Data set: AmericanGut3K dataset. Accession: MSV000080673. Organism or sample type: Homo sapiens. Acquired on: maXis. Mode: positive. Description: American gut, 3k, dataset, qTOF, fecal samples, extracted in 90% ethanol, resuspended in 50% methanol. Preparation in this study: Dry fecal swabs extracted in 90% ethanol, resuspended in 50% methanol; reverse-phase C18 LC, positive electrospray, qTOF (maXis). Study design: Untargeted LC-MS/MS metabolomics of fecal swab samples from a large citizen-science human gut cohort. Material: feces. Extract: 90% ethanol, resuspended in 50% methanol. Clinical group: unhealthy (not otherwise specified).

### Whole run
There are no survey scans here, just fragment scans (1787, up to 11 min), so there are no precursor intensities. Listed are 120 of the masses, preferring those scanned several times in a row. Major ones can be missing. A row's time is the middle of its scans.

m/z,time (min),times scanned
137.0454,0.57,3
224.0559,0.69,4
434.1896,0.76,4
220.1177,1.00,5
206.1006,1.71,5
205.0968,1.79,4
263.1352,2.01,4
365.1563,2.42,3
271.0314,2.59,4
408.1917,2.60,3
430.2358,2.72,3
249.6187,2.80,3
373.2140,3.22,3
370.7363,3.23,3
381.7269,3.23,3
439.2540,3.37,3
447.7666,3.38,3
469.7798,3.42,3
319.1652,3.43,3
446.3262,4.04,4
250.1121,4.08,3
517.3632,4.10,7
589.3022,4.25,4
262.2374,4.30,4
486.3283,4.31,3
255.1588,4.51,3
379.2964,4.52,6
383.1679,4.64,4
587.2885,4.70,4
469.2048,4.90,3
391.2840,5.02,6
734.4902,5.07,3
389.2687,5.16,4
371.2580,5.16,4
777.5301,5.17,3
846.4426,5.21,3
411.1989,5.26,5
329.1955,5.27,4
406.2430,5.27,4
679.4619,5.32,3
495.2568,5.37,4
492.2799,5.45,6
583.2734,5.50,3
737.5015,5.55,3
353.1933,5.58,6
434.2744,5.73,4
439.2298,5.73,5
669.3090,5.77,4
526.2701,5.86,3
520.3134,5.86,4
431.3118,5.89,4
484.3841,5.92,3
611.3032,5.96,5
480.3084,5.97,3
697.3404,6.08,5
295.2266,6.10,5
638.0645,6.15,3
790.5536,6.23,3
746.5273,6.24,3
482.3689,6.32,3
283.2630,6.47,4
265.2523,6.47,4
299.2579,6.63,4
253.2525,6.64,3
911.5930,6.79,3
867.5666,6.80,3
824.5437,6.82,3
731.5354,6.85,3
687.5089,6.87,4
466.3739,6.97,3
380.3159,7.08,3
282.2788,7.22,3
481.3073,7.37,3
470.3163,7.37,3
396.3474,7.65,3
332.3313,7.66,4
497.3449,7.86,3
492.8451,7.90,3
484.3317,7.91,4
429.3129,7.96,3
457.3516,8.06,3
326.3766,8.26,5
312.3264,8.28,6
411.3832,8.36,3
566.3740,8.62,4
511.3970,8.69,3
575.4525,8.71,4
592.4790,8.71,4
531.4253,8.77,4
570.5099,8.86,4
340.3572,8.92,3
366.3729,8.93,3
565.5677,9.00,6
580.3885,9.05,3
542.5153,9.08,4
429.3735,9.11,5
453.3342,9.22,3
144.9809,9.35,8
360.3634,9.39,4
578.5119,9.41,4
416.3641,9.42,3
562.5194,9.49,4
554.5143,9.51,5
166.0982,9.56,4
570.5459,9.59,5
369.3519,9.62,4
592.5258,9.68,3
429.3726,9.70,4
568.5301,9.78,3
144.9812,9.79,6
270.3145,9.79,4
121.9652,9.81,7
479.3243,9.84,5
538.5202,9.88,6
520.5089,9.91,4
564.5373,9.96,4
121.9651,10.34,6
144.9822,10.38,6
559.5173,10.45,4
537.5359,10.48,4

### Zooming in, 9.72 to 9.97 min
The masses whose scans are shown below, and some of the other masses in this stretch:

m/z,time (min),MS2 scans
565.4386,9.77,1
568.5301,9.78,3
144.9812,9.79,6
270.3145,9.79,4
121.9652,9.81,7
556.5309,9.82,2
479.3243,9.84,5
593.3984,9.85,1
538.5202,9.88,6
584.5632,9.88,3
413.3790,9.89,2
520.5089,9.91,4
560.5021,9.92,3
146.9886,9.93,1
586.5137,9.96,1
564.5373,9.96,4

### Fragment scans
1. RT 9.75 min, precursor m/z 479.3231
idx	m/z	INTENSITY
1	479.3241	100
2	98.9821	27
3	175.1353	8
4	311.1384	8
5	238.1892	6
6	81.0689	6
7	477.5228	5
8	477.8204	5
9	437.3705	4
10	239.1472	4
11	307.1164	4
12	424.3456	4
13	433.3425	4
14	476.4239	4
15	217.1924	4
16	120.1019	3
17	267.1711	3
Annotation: Small ions: 120.1019 C5H14NO2+, 81.0689 C6H9+.

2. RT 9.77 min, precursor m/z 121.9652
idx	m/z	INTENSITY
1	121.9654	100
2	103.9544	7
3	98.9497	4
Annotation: Likely inorganic or metal-containing ion. This scan alone may not settle the call.

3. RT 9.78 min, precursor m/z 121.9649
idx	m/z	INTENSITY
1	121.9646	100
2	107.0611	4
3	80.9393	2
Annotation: Likely inorganic or metal-containing ion. This scan alone may not settle the call.

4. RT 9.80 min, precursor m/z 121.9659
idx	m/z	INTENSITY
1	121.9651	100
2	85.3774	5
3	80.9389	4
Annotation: Likely inorganic or metal-containing ion. This scan alone may not settle the call.

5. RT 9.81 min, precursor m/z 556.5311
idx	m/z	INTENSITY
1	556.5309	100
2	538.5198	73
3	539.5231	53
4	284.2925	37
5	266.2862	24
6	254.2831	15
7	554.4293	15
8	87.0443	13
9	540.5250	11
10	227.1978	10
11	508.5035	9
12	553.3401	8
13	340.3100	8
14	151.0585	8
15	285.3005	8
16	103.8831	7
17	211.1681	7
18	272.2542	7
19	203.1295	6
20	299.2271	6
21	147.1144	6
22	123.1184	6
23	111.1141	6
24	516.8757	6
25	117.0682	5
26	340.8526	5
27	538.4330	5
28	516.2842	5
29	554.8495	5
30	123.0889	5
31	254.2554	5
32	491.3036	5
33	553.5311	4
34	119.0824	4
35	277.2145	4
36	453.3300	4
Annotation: A weak lead: Cer 34:0;O3, C34H69NO4, [M+H]+.
Peak formulas, by exact mass:
  m/z 87.0443 C4H7O2+
  m/z 211.1681 C13H23O2+
  m/z 254.2831 C17H36N+
  m/z 277.2145 C18H29O2+
  m/z 284.2925 C18H38NO+
  m/z 538.5198 C34H68NO3+ (H2O lost)
  m/z 556.5309 C34H70NO4+ (precursor)

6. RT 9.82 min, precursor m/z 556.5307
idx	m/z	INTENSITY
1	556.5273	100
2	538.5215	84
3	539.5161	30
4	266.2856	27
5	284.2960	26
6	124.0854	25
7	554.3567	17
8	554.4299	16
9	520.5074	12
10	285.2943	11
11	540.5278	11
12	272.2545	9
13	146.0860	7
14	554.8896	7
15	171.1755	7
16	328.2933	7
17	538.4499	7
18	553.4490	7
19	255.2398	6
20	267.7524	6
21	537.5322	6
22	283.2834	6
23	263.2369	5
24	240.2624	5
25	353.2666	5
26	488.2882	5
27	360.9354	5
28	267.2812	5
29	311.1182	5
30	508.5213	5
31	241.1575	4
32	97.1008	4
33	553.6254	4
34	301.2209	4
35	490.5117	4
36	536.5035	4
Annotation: The ion is C34H70NO4+.

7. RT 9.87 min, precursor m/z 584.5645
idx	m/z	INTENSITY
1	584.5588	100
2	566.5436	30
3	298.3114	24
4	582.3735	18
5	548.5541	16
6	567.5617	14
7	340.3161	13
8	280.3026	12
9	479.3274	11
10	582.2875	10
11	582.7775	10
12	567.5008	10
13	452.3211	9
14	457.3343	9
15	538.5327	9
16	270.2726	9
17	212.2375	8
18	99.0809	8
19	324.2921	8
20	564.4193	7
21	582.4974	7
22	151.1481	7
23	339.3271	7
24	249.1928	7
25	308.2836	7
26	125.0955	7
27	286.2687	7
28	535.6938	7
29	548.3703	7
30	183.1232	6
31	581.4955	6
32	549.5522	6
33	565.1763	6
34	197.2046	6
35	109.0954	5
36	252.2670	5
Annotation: The ion is C36H74NO4+. This scan alone may not settle the call.

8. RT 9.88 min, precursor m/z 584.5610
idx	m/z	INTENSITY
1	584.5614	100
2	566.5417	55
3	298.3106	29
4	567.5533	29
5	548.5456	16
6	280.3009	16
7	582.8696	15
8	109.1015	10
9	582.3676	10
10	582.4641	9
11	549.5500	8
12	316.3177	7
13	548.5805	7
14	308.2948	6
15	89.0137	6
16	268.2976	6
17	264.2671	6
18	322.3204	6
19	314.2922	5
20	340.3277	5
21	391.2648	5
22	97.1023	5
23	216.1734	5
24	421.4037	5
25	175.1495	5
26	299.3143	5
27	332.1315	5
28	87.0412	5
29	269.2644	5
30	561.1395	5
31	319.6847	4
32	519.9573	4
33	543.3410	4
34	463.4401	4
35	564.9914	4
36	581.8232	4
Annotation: Tentative composition C36H74NO4+.

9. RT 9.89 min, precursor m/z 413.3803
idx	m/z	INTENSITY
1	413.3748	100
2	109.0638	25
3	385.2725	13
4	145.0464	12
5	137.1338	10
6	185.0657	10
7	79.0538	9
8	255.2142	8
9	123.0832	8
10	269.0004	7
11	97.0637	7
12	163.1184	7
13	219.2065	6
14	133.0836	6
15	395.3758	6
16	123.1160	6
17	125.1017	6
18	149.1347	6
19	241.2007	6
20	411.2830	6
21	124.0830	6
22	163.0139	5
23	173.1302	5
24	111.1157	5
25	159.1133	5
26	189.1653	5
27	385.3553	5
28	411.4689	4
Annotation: Small ions: 123.1160 C9H15+, 111.1157 C8H15+, 79.0538 C6H7+.

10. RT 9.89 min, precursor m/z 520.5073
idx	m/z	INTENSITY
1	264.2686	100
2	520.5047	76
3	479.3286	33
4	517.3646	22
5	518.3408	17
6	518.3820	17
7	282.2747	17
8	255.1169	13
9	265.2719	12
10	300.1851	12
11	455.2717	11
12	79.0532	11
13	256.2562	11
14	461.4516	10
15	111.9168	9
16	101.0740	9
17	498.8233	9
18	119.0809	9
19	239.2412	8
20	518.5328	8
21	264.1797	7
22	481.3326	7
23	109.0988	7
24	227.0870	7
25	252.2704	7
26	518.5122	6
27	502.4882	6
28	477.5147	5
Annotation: The ion is C34H66NO2+.

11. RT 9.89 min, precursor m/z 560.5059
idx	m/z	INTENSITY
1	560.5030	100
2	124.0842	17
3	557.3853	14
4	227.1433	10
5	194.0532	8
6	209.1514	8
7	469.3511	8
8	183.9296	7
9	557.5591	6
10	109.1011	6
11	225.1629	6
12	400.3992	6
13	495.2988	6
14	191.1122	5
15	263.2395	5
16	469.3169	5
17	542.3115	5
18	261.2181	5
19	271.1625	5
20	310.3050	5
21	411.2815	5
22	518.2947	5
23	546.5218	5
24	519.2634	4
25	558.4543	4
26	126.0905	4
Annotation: The ion is C36H66NO3+. This scan alone may not settle the call.

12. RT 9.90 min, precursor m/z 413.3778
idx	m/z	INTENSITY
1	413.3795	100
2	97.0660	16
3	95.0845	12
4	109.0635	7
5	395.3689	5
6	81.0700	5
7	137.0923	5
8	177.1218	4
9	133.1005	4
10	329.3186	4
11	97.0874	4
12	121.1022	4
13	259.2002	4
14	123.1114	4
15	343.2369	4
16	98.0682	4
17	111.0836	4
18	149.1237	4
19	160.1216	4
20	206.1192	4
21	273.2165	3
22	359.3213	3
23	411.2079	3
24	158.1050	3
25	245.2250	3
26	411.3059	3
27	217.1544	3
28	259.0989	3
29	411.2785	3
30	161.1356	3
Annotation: Small ions: 133.1005 C10H13+, 95.0845 C7H11+, 81.0700 C6H9+.

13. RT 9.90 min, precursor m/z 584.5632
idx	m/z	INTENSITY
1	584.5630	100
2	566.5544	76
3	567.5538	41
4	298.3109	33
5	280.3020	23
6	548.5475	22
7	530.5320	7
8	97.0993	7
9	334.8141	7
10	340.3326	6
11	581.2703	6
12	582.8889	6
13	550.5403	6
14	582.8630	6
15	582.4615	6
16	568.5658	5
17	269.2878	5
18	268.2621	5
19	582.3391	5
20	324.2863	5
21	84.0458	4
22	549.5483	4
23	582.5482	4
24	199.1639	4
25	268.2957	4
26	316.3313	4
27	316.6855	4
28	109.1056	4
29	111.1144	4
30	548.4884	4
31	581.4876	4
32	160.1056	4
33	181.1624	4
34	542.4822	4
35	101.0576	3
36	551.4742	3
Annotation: The ion is C36H74NO4+. This scan alone may not settle the call.

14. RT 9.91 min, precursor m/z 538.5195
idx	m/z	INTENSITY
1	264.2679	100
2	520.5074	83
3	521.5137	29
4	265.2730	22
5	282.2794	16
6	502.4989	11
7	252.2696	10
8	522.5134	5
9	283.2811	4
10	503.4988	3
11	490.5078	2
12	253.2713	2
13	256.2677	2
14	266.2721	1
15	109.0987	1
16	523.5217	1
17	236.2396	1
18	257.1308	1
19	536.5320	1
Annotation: Cer 18:1;O2/16:0, C34H67NO3, [M+H]+; ceramide by its class-specific fragments.
Peak formulas, by exact mass:
  m/z 264.2679 C18H34N+
  m/z 282.2794 C18H36NO+
  m/z 502.4989 C34H64NO+ (2 H2O lost)
  m/z 520.5074 C34H66NO2+ (H2O lost)

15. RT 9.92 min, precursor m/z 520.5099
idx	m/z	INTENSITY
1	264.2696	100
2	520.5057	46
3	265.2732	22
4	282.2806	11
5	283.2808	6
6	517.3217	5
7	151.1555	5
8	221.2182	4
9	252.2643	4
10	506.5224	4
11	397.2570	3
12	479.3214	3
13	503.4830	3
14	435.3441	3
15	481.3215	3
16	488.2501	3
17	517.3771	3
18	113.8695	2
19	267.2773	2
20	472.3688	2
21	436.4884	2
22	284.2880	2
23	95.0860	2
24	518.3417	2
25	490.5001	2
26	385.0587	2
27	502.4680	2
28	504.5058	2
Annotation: Appears at about the same time as scan 14, and together they fit one molecule, C34H67NO3, as [M+H]+ there and [M+H-H2O]+ here. So this ion is probably C34H66NO2+.

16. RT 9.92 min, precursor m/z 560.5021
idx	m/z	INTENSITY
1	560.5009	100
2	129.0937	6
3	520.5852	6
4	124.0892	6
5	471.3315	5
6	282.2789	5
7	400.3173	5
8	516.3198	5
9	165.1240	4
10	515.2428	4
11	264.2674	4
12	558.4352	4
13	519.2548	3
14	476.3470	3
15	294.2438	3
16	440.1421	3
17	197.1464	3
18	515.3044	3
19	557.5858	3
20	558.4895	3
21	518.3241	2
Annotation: Comes out with scan 14, and the two masses fit one molecule, C34H67NO3, as [M+H]+ there and [M+Na]+ here. Without that clue: Tentative composition C36H66NO3+. This scan alone may not settle the call.

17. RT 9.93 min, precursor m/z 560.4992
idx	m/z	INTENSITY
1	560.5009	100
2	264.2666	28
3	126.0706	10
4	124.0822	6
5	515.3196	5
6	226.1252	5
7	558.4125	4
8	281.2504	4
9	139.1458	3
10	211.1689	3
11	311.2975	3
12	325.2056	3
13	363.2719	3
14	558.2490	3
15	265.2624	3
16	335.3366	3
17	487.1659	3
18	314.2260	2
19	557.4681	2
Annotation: Elutes with scan 14, and together they fit one molecule, C34H67NO3, as [M+H]+ there and [M+Na]+ here. That would make the ion C34H67NNaO3+.

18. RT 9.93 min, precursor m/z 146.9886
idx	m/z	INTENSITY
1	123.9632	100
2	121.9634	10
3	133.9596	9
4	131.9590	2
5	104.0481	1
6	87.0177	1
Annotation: Likely inorganic or metal-containing ion.

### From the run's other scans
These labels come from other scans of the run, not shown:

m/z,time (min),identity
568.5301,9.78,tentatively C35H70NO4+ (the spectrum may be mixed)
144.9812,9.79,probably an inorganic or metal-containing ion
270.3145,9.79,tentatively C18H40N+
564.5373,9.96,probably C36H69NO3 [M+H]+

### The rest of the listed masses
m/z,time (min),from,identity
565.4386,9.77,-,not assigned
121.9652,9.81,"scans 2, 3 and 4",probably an inorganic or metal-containing ion
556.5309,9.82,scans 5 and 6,"tentatively Cer 34:0;O3, C34H69NO4 [M+H]+"
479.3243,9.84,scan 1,not assigned
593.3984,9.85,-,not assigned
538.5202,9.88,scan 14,"Cer 18:1;O2/16:0, C34H67NO3 [M+H]+"
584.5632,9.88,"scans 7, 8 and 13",probably C36H74NO4+
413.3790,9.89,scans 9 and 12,not assigned
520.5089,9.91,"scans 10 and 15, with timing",probably [M+H-H2O]+ of the molecule that gives 538.5202 (Cer 18:1;O2/16:0)
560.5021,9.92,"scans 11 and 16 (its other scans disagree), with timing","probably C36H66NO3+, though it may just be [M+Na]+ of the molecule that gives 538.5202 (Cer 18:1;O2/16:0)"
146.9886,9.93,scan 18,probably an inorganic or metal-containing ion
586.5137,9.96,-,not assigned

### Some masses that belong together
- At 9.88 min, 2 masses probably come from one molecule, Cer 18:1;O2/16:0 (C34H67NO3): 538.5202 [M+H]+ and 520.5089 [M+H-H2O]+.